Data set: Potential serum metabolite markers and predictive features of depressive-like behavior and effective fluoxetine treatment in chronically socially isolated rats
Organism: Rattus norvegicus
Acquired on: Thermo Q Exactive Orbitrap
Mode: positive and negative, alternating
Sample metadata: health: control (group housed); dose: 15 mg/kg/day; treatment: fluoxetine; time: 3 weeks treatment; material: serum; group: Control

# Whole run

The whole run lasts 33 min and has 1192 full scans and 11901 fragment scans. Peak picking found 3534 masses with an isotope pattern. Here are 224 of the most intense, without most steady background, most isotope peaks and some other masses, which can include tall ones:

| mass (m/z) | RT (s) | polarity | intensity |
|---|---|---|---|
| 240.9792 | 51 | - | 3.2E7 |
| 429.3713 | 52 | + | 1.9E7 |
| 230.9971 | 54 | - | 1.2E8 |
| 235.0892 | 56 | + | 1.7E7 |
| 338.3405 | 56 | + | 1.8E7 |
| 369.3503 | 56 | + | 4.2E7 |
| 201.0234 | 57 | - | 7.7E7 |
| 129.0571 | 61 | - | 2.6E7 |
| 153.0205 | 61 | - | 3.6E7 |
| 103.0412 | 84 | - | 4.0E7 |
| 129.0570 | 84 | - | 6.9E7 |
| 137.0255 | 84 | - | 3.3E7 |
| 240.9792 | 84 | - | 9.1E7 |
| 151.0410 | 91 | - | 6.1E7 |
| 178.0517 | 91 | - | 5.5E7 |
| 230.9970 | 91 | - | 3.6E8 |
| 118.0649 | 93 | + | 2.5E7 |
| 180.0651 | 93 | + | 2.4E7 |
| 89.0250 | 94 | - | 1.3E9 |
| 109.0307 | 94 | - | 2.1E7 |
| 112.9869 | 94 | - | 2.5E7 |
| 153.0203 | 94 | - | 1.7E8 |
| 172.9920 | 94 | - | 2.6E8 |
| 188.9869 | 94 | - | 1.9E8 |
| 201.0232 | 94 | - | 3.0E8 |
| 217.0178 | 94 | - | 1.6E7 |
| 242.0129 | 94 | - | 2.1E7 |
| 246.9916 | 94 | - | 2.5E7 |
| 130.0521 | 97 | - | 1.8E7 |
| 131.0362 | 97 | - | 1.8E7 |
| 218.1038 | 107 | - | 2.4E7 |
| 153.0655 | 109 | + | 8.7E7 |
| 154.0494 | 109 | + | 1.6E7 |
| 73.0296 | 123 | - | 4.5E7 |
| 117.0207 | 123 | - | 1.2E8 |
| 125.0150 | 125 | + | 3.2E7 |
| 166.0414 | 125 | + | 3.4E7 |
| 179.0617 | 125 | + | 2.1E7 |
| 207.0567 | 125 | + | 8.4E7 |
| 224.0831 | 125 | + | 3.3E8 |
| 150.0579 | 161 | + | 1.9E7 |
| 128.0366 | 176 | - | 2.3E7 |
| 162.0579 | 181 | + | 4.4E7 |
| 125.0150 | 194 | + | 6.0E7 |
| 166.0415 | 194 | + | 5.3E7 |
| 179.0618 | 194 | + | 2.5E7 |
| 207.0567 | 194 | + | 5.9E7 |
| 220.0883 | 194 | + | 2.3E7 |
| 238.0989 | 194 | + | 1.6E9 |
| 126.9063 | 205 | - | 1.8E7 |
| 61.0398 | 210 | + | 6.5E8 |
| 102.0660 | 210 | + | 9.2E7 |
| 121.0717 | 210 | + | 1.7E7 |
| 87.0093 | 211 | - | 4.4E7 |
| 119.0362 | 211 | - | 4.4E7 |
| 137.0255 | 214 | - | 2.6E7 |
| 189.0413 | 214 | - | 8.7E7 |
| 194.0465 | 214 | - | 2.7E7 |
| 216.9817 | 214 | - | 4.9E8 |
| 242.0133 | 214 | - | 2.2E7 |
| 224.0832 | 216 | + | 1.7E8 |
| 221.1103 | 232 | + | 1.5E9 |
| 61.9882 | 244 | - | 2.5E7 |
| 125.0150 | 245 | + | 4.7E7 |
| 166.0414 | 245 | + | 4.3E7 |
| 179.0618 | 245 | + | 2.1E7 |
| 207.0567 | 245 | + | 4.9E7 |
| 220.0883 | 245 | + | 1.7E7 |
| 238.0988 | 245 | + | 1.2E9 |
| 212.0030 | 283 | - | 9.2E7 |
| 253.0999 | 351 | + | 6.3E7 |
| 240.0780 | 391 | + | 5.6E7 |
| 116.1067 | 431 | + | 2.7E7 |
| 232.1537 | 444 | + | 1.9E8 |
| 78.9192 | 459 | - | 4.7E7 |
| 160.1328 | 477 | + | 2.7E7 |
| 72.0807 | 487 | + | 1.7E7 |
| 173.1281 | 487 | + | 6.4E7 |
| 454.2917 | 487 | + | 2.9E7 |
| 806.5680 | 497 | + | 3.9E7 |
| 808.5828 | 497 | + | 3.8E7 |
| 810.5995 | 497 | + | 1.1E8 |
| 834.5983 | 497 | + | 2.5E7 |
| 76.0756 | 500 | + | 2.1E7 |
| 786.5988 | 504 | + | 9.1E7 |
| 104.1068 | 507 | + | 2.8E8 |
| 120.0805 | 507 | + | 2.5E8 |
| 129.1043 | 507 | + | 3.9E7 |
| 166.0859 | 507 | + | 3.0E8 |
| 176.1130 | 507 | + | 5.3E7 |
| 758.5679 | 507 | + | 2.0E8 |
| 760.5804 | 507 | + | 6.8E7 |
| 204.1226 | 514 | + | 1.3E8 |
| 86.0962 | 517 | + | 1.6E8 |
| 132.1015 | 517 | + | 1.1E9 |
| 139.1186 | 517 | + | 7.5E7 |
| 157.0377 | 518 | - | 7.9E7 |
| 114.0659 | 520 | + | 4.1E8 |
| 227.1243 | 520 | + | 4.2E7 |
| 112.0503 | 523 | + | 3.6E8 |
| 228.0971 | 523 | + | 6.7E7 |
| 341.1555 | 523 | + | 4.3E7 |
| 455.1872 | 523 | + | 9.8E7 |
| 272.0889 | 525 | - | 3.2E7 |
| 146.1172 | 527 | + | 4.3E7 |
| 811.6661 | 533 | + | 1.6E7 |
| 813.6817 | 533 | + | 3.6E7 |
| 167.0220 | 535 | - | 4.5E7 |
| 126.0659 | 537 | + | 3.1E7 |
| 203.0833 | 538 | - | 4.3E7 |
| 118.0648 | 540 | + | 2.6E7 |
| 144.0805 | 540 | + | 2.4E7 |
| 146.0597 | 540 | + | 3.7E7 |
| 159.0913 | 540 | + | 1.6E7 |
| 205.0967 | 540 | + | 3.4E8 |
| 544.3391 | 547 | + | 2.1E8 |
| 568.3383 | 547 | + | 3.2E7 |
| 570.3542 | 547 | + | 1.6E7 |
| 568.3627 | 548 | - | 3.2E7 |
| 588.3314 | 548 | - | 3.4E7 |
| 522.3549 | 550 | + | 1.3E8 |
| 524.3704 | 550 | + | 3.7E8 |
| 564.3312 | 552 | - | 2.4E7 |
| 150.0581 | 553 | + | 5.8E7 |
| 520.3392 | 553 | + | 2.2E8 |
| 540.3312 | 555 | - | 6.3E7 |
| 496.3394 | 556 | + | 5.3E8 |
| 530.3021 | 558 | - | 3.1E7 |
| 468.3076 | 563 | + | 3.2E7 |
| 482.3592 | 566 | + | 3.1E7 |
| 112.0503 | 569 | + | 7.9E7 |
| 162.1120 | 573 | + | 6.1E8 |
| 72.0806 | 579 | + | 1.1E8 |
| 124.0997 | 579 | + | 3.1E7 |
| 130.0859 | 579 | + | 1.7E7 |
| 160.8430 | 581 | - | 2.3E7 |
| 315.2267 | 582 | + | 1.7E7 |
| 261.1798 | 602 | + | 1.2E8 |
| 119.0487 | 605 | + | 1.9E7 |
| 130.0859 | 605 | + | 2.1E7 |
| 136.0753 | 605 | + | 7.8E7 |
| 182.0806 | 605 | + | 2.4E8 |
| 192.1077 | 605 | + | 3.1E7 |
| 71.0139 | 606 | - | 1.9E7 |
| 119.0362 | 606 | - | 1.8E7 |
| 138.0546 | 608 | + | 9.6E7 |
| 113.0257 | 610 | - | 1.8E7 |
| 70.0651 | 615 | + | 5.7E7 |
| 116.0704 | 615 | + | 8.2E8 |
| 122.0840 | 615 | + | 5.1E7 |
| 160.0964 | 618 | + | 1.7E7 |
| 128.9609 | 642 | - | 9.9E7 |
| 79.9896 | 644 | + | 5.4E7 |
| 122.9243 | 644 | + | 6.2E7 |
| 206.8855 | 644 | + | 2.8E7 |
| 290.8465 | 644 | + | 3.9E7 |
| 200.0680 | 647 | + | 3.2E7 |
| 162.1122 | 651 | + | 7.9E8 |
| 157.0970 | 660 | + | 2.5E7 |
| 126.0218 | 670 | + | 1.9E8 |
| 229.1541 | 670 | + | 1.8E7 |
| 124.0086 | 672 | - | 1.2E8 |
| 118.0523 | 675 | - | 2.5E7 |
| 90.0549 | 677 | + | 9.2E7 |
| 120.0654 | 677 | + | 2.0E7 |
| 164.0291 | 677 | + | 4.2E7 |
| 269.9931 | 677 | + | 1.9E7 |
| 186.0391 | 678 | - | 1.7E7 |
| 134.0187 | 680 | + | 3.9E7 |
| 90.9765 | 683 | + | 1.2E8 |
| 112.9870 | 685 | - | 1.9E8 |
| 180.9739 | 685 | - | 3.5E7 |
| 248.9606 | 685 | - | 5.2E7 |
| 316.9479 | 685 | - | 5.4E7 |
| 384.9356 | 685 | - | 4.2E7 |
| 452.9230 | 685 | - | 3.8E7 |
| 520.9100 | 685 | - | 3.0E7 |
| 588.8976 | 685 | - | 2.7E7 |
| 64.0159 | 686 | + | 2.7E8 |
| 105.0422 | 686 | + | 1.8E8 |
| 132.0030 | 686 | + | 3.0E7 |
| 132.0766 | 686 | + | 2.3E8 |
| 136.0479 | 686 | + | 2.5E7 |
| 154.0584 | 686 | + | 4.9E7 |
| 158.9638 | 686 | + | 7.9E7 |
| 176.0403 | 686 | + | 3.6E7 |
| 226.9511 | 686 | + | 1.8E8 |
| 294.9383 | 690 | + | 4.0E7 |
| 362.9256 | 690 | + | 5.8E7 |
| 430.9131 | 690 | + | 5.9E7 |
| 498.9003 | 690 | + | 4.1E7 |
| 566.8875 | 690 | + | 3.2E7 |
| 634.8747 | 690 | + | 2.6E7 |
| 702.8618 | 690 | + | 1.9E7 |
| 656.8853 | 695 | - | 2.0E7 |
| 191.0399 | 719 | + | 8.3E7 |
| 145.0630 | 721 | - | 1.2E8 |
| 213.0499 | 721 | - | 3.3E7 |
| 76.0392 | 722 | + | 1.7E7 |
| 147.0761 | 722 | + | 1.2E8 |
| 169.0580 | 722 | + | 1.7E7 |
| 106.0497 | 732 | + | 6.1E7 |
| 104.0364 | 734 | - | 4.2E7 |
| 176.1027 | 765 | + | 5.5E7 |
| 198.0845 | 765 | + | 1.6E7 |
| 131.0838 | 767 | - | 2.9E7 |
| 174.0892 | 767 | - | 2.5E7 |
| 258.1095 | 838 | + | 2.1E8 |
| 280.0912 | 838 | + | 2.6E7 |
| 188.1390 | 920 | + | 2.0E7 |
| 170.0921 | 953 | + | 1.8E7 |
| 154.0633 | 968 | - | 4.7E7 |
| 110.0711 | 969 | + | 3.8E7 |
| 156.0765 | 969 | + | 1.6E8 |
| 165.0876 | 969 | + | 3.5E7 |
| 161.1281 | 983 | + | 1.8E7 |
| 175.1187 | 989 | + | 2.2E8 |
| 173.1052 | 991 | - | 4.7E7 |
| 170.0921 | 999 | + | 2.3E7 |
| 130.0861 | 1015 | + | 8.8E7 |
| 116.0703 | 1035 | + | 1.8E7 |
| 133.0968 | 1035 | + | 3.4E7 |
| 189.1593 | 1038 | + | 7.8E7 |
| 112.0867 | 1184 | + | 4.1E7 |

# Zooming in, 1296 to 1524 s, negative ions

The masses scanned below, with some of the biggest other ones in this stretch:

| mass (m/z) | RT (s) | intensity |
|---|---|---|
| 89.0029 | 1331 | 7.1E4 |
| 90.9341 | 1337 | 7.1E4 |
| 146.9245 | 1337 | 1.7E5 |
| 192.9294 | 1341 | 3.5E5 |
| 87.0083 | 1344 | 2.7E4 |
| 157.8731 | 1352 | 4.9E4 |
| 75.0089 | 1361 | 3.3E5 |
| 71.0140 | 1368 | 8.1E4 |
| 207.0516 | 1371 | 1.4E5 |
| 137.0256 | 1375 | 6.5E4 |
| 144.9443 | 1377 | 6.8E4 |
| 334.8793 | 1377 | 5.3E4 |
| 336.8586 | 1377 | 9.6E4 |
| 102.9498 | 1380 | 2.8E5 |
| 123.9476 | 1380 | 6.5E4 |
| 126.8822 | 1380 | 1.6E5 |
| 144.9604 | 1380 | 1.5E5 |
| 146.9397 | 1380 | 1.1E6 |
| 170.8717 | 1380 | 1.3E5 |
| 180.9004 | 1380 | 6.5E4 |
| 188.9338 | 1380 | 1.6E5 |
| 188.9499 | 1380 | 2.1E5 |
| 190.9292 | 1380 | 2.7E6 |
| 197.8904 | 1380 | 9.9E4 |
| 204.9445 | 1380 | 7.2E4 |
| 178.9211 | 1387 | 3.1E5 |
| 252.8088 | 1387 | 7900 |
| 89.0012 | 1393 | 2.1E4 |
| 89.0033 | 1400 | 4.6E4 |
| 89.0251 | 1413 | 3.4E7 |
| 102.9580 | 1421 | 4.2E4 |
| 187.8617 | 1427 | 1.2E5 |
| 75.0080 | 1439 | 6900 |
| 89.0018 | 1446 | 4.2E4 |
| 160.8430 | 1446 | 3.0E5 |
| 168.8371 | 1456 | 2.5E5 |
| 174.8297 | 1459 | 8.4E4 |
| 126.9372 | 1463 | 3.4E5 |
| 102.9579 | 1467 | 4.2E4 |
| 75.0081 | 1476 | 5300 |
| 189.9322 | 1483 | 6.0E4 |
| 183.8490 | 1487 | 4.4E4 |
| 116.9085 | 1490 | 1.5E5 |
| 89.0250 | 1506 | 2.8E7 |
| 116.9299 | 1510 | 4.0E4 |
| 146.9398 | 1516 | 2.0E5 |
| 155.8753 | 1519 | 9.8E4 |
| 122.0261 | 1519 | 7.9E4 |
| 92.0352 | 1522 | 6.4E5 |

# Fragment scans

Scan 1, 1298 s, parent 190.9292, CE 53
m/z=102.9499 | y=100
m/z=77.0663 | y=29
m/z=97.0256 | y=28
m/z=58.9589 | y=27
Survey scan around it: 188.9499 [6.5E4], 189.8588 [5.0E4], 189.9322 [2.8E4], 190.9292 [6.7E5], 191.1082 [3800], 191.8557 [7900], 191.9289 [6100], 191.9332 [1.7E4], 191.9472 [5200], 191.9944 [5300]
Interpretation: Reads as inorganic or metal-containing ion. A better scan would help confirm this. Estimated probability 0.78.

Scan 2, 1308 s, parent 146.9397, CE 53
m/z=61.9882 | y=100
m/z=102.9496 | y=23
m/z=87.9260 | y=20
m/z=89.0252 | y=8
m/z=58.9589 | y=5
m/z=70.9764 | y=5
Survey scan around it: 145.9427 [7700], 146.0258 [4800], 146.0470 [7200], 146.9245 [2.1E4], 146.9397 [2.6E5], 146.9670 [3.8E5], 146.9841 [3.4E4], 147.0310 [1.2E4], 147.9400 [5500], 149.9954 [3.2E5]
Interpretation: Reads as inorganic or metal-containing ion. Estimated probability 0.80. The spectrum may be mixed.

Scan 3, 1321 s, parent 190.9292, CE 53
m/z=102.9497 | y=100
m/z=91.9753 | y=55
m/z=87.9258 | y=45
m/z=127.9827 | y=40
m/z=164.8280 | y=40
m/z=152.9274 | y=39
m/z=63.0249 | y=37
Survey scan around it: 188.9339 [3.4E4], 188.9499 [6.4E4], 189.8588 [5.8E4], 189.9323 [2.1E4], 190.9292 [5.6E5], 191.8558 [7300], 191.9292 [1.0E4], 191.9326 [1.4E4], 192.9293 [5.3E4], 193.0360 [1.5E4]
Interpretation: Reads as inorganic or metal-containing ion. A better scan would help confirm this. Estimated probability 0.78.

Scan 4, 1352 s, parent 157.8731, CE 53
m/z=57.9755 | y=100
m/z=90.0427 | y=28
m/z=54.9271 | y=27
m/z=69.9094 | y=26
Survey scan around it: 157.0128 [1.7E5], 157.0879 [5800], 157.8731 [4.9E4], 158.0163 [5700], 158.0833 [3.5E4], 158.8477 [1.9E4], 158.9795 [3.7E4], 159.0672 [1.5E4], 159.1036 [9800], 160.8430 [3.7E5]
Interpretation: Reads as inorganic or metal-containing ion. Estimated probability 0.65.

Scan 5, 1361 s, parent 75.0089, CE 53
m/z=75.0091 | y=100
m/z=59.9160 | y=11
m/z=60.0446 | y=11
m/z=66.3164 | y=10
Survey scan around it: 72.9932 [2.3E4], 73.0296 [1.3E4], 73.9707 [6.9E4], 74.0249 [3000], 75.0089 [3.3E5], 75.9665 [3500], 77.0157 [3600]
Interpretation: Tentative composition C2H3O3-.

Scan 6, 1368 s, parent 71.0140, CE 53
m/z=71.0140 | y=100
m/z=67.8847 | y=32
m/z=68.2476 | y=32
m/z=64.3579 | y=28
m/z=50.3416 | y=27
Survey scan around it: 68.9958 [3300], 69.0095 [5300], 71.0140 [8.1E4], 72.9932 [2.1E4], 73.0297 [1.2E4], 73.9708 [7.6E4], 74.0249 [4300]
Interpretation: Tentative composition C3H3O2-. This ion alone may not settle the call. Some main peaks are unassigned, so the spectrum may be mixed.

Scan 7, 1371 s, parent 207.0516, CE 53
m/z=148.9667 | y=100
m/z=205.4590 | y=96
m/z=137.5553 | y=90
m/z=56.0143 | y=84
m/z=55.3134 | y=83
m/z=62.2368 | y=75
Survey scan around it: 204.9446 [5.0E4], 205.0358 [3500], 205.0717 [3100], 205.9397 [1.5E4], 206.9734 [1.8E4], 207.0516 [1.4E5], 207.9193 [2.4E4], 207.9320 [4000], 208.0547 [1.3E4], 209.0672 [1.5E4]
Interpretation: Tentative composition C8H7N4O3-. This ion alone may not settle the call. Some main peaks are unassigned, so the spectrum may be mixed.

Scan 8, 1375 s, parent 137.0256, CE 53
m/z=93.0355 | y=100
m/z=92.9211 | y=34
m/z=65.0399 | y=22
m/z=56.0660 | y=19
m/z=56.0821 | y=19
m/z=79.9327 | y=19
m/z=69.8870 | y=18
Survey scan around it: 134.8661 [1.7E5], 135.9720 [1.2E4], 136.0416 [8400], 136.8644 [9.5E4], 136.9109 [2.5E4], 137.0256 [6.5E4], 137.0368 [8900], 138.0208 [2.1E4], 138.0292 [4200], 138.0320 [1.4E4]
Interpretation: Mass differences fit CO2 to 93.0355. The spectrum may be mixed.

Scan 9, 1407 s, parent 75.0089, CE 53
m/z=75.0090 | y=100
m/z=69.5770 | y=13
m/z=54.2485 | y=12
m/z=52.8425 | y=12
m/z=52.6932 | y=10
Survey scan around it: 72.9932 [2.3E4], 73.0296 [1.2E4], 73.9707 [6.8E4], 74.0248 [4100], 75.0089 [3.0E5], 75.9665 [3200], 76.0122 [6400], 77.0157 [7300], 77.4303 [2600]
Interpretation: The ion is C2H3O3-. A better scan would help confirm this.

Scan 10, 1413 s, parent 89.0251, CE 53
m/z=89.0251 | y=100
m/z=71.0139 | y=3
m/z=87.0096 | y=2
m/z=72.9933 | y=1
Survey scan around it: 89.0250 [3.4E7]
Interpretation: Likely formula C3H6O3 ([M-H]-, ion C3H5O3-). Estimated probability 0.84.
Annotated peaks:
- 71.0139 C3H3O2- (H2O lost)
- 72.9933 C2HO3- (CH4 lost)
- 89.0251 C3H5O3- (precursor)
Ranked candidates for C3H6O3 [M-H]-:
- Lactic acid, CC(O)C(=O)O (17%)
- 1,1-dihydroxypropan-2-one, CC(=O)C(O)O (8%)
- Dihydroxyacetone, O=C(CO)CO (6%)
- prop-2-ene-1,1,2-triol, C=C(O)C(O)O (5%)
- 3,3-dihydroxypropanal, O=CCC(O)O (4%)
- none of these (60%)

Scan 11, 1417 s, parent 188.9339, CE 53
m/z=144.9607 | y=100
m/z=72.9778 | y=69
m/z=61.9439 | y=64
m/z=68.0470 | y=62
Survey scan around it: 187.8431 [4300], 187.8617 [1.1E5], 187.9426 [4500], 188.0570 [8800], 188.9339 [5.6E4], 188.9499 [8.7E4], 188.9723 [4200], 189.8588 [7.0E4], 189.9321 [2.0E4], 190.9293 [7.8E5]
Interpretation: Reads as inorganic or metal-containing ion. Estimated probability 0.65. The spectrum may be mixed.

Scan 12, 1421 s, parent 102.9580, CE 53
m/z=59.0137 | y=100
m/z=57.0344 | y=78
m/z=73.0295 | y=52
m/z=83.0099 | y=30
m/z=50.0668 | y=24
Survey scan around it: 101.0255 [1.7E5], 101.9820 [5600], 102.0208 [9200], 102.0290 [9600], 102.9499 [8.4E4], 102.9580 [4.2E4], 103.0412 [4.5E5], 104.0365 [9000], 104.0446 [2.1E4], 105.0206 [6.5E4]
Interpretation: No annotation. The spectrum may be mixed.

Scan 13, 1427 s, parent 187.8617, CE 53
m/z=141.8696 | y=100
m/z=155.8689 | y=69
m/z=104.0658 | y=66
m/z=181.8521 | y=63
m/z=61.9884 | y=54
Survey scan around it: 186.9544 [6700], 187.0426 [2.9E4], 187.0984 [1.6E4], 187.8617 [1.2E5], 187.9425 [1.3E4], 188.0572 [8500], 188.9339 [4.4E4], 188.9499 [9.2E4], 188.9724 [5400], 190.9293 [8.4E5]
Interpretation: Reads as inorganic or metal-containing ion. Estimated probability 0.65.

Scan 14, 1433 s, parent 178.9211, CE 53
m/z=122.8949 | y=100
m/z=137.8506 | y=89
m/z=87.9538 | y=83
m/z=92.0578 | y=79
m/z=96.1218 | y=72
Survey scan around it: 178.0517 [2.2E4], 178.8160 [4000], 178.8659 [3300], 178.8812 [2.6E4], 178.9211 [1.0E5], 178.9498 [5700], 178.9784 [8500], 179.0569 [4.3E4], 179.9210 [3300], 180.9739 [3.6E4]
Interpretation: Reads as inorganic or metal-containing ion. Estimated probability 0.65.

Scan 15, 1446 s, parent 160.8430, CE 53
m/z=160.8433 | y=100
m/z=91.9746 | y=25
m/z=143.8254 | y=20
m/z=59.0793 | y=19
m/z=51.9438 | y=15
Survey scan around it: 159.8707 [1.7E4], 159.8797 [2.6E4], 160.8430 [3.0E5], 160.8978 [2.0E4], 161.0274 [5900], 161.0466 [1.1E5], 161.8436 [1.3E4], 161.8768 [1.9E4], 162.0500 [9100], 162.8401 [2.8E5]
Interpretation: Reads as inorganic or metal-containing ion. Estimated probability 0.65.

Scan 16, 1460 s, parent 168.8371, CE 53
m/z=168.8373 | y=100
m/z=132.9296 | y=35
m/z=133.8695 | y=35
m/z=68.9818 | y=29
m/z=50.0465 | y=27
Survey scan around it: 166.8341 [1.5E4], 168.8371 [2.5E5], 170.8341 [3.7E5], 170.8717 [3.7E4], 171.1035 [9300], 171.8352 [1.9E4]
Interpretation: Reads as inorganic or metal-containing ion. Estimated probability 0.65.

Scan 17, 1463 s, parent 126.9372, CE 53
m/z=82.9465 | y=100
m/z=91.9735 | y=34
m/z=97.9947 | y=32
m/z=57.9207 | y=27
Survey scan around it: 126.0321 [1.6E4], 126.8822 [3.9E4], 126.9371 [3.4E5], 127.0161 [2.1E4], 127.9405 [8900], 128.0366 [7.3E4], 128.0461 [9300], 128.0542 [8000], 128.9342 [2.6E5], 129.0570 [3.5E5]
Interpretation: Reads as inorganic or metal-containing ion. Estimated probability 0.65.

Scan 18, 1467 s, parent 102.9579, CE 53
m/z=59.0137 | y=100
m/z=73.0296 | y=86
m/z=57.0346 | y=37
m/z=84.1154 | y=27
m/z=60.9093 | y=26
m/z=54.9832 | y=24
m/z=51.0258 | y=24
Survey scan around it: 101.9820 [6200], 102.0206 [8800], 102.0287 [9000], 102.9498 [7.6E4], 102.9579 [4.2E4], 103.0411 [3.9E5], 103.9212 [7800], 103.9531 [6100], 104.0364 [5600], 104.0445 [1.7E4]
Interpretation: Not annotated. The spectrum may be mixed.

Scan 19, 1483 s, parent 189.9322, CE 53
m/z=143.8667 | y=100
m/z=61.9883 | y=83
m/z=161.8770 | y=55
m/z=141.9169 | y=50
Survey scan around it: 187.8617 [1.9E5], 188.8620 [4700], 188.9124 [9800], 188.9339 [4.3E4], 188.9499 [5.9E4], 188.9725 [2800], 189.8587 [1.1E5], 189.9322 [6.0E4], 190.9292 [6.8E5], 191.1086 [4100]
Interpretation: Reads as inorganic or metal-containing ion. Estimated probability 0.80. The spectrum may be mixed.

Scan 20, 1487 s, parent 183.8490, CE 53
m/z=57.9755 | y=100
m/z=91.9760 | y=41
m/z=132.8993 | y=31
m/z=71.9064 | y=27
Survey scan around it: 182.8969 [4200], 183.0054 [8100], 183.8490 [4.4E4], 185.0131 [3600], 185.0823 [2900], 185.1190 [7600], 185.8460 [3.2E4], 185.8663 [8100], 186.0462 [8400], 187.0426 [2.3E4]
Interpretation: Reads as inorganic or metal-containing ion. Estimated probability 0.65.

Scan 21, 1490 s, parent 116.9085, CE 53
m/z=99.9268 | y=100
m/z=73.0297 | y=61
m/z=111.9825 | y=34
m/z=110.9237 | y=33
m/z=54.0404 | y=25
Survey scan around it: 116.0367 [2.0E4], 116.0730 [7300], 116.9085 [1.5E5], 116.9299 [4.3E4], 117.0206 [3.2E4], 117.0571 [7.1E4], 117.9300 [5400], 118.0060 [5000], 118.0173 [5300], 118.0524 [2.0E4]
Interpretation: Reads as inorganic or metal-containing ion. Estimated probability 0.65. The spectrum may be mixed.

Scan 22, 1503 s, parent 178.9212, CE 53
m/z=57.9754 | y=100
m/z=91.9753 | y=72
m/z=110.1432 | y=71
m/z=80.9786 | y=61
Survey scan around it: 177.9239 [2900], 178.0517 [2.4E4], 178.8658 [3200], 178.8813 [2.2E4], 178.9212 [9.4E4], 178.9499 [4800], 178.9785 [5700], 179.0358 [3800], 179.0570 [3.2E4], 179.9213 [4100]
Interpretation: Reads as inorganic or metal-containing ion. Estimated probability 0.65.

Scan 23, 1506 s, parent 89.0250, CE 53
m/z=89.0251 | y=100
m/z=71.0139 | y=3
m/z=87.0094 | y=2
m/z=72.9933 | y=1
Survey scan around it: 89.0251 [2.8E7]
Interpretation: Likely formula C3H6O3 ([M-H]-, ion C3H5O3-). Estimated probability 0.84.
Annotated peaks:
- 71.0139 C3H3O2- (H2O lost)
- 72.9933 C2HO3- (CH4 lost)
- 89.0251 C3H5O3- (precursor)
Ranked candidates for C3H6O3 [M-H]-:
- Lactic acid, CC(O)C(=O)O (17%)
- 1,1-dihydroxypropan-2-one, CC(=O)C(O)O (8%)
- Dihydroxyacetone, O=C(CO)CO (6%)
- prop-2-ene-1,1,2-triol, C=C(O)C(O)O (5%)
- 3,3-dihydroxypropanal, O=CCC(O)O (4%)
- none of these (60%)

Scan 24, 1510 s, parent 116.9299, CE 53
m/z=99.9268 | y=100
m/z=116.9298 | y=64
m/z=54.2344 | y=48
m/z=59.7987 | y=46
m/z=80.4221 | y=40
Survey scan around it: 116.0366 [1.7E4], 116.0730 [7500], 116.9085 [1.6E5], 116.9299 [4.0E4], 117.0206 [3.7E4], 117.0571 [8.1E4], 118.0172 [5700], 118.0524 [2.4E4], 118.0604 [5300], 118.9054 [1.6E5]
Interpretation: Reads as inorganic or metal-containing ion. A better scan would help confirm this. Estimated probability 0.78. The spectrum may be mixed.

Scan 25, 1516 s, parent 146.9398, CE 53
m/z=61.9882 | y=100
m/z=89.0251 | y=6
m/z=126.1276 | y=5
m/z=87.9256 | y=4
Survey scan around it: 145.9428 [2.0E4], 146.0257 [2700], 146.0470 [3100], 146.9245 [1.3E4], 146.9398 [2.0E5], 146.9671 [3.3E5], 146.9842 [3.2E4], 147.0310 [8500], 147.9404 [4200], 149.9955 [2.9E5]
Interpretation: Reads as inorganic or metal-containing ion. A better scan would help confirm this. Estimated probability 0.78. The spectrum may be mixed.

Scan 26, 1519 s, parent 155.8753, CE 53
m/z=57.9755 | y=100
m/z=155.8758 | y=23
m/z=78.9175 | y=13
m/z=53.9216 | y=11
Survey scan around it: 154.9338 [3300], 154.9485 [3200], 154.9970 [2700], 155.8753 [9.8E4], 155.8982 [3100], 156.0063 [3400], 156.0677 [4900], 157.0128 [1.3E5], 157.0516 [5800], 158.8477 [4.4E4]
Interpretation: Reads as inorganic or metal-containing ion. A better scan would help confirm this. Estimated probability 0.78.

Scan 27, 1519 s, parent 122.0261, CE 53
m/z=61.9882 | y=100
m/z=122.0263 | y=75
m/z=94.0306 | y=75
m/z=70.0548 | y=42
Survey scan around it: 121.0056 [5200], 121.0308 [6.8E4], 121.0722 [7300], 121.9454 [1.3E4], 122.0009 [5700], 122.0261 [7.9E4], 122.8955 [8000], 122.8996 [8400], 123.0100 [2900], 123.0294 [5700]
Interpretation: Reads as inorganic or metal-containing ion. A better scan would help confirm this. Estimated probability 0.78.

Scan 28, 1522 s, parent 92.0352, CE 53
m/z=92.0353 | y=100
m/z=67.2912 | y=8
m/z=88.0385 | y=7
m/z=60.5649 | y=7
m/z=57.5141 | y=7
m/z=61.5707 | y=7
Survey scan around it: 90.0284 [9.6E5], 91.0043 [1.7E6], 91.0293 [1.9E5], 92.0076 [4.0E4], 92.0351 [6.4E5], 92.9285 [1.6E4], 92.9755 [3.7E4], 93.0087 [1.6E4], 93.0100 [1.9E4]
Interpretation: Tentative composition C2H6NO3-. A better scan would help confirm this.

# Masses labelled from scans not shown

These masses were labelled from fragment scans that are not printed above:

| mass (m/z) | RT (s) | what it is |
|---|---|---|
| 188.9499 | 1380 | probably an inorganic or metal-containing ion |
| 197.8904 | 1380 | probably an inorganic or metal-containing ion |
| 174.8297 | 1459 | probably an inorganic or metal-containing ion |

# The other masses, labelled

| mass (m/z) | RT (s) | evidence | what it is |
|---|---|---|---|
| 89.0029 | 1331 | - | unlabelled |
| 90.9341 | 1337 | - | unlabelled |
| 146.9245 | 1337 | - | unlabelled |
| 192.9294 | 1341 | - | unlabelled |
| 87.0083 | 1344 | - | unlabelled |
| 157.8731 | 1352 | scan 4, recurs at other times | probably an inorganic or metal-containing ion (perhaps background, or a peak's tail) |
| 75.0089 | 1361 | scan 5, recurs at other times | tentatively C2H3O3- (perhaps background, or a peak's tail) |
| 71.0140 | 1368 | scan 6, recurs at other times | tentatively C3H3O2- (the spectrum may be mixed) (perhaps background, or a peak's tail) |
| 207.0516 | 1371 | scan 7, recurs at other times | tentatively C8H7N4O3- (the spectrum may be mixed) (perhaps background, or a peak's tail) |
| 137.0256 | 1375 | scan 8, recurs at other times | unlabelled (perhaps background, or a peak's tail) |
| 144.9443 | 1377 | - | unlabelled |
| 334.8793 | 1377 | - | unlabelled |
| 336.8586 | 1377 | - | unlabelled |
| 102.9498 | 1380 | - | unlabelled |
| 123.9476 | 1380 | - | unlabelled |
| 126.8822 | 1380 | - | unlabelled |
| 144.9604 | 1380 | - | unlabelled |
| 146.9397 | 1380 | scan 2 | probably an inorganic or metal-containing ion |
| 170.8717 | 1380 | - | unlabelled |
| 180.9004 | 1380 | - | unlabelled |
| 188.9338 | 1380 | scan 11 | probably an inorganic or metal-containing ion |
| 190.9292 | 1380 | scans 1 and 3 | probably an inorganic or metal-containing ion |
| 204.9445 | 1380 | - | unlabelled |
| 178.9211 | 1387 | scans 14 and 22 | probably an inorganic or metal-containing ion |
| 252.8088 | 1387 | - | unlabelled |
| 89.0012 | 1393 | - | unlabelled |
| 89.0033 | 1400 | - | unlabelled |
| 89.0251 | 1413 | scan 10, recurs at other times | probably C3H6O3 [M-H]- (perhaps background, or a peak's tail) |
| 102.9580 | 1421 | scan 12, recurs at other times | unlabelled (perhaps background, or a peak's tail) |
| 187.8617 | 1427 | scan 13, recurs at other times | probably an inorganic or metal-containing ion (perhaps background, or a peak's tail) |
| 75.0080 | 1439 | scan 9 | probably C2H3O3- |
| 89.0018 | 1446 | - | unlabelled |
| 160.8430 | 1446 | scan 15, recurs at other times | probably an inorganic or metal-containing ion (perhaps background, or a peak's tail) |
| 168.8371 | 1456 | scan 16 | probably an inorganic or metal-containing ion |
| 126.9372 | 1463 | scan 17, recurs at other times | probably an inorganic or metal-containing ion (perhaps background, or a peak's tail) |
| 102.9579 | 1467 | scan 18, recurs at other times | unlabelled (perhaps background, or a peak's tail) |
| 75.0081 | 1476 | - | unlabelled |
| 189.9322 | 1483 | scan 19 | probably an inorganic or metal-containing ion |
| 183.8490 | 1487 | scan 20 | probably an inorganic or metal-containing ion |
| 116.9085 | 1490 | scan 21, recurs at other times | probably an inorganic or metal-containing ion (perhaps background, or a peak's tail) |
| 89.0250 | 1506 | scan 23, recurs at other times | probably C3H6O3 [M-H]- (perhaps background, or a peak's tail) |
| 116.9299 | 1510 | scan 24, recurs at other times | probably an inorganic or metal-containing ion (perhaps background, or a peak's tail) |
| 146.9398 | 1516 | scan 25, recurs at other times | probably an inorganic or metal-containing ion (perhaps background, or a peak's tail) |
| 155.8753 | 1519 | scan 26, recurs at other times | probably an inorganic or metal-containing ion (perhaps background, or a peak's tail) |
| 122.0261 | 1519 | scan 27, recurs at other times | probably an inorganic or metal-containing ion (perhaps background, or a peak's tail) |
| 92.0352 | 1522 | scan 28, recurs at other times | tentatively C2H6NO3- (perhaps background, or a peak's tail) |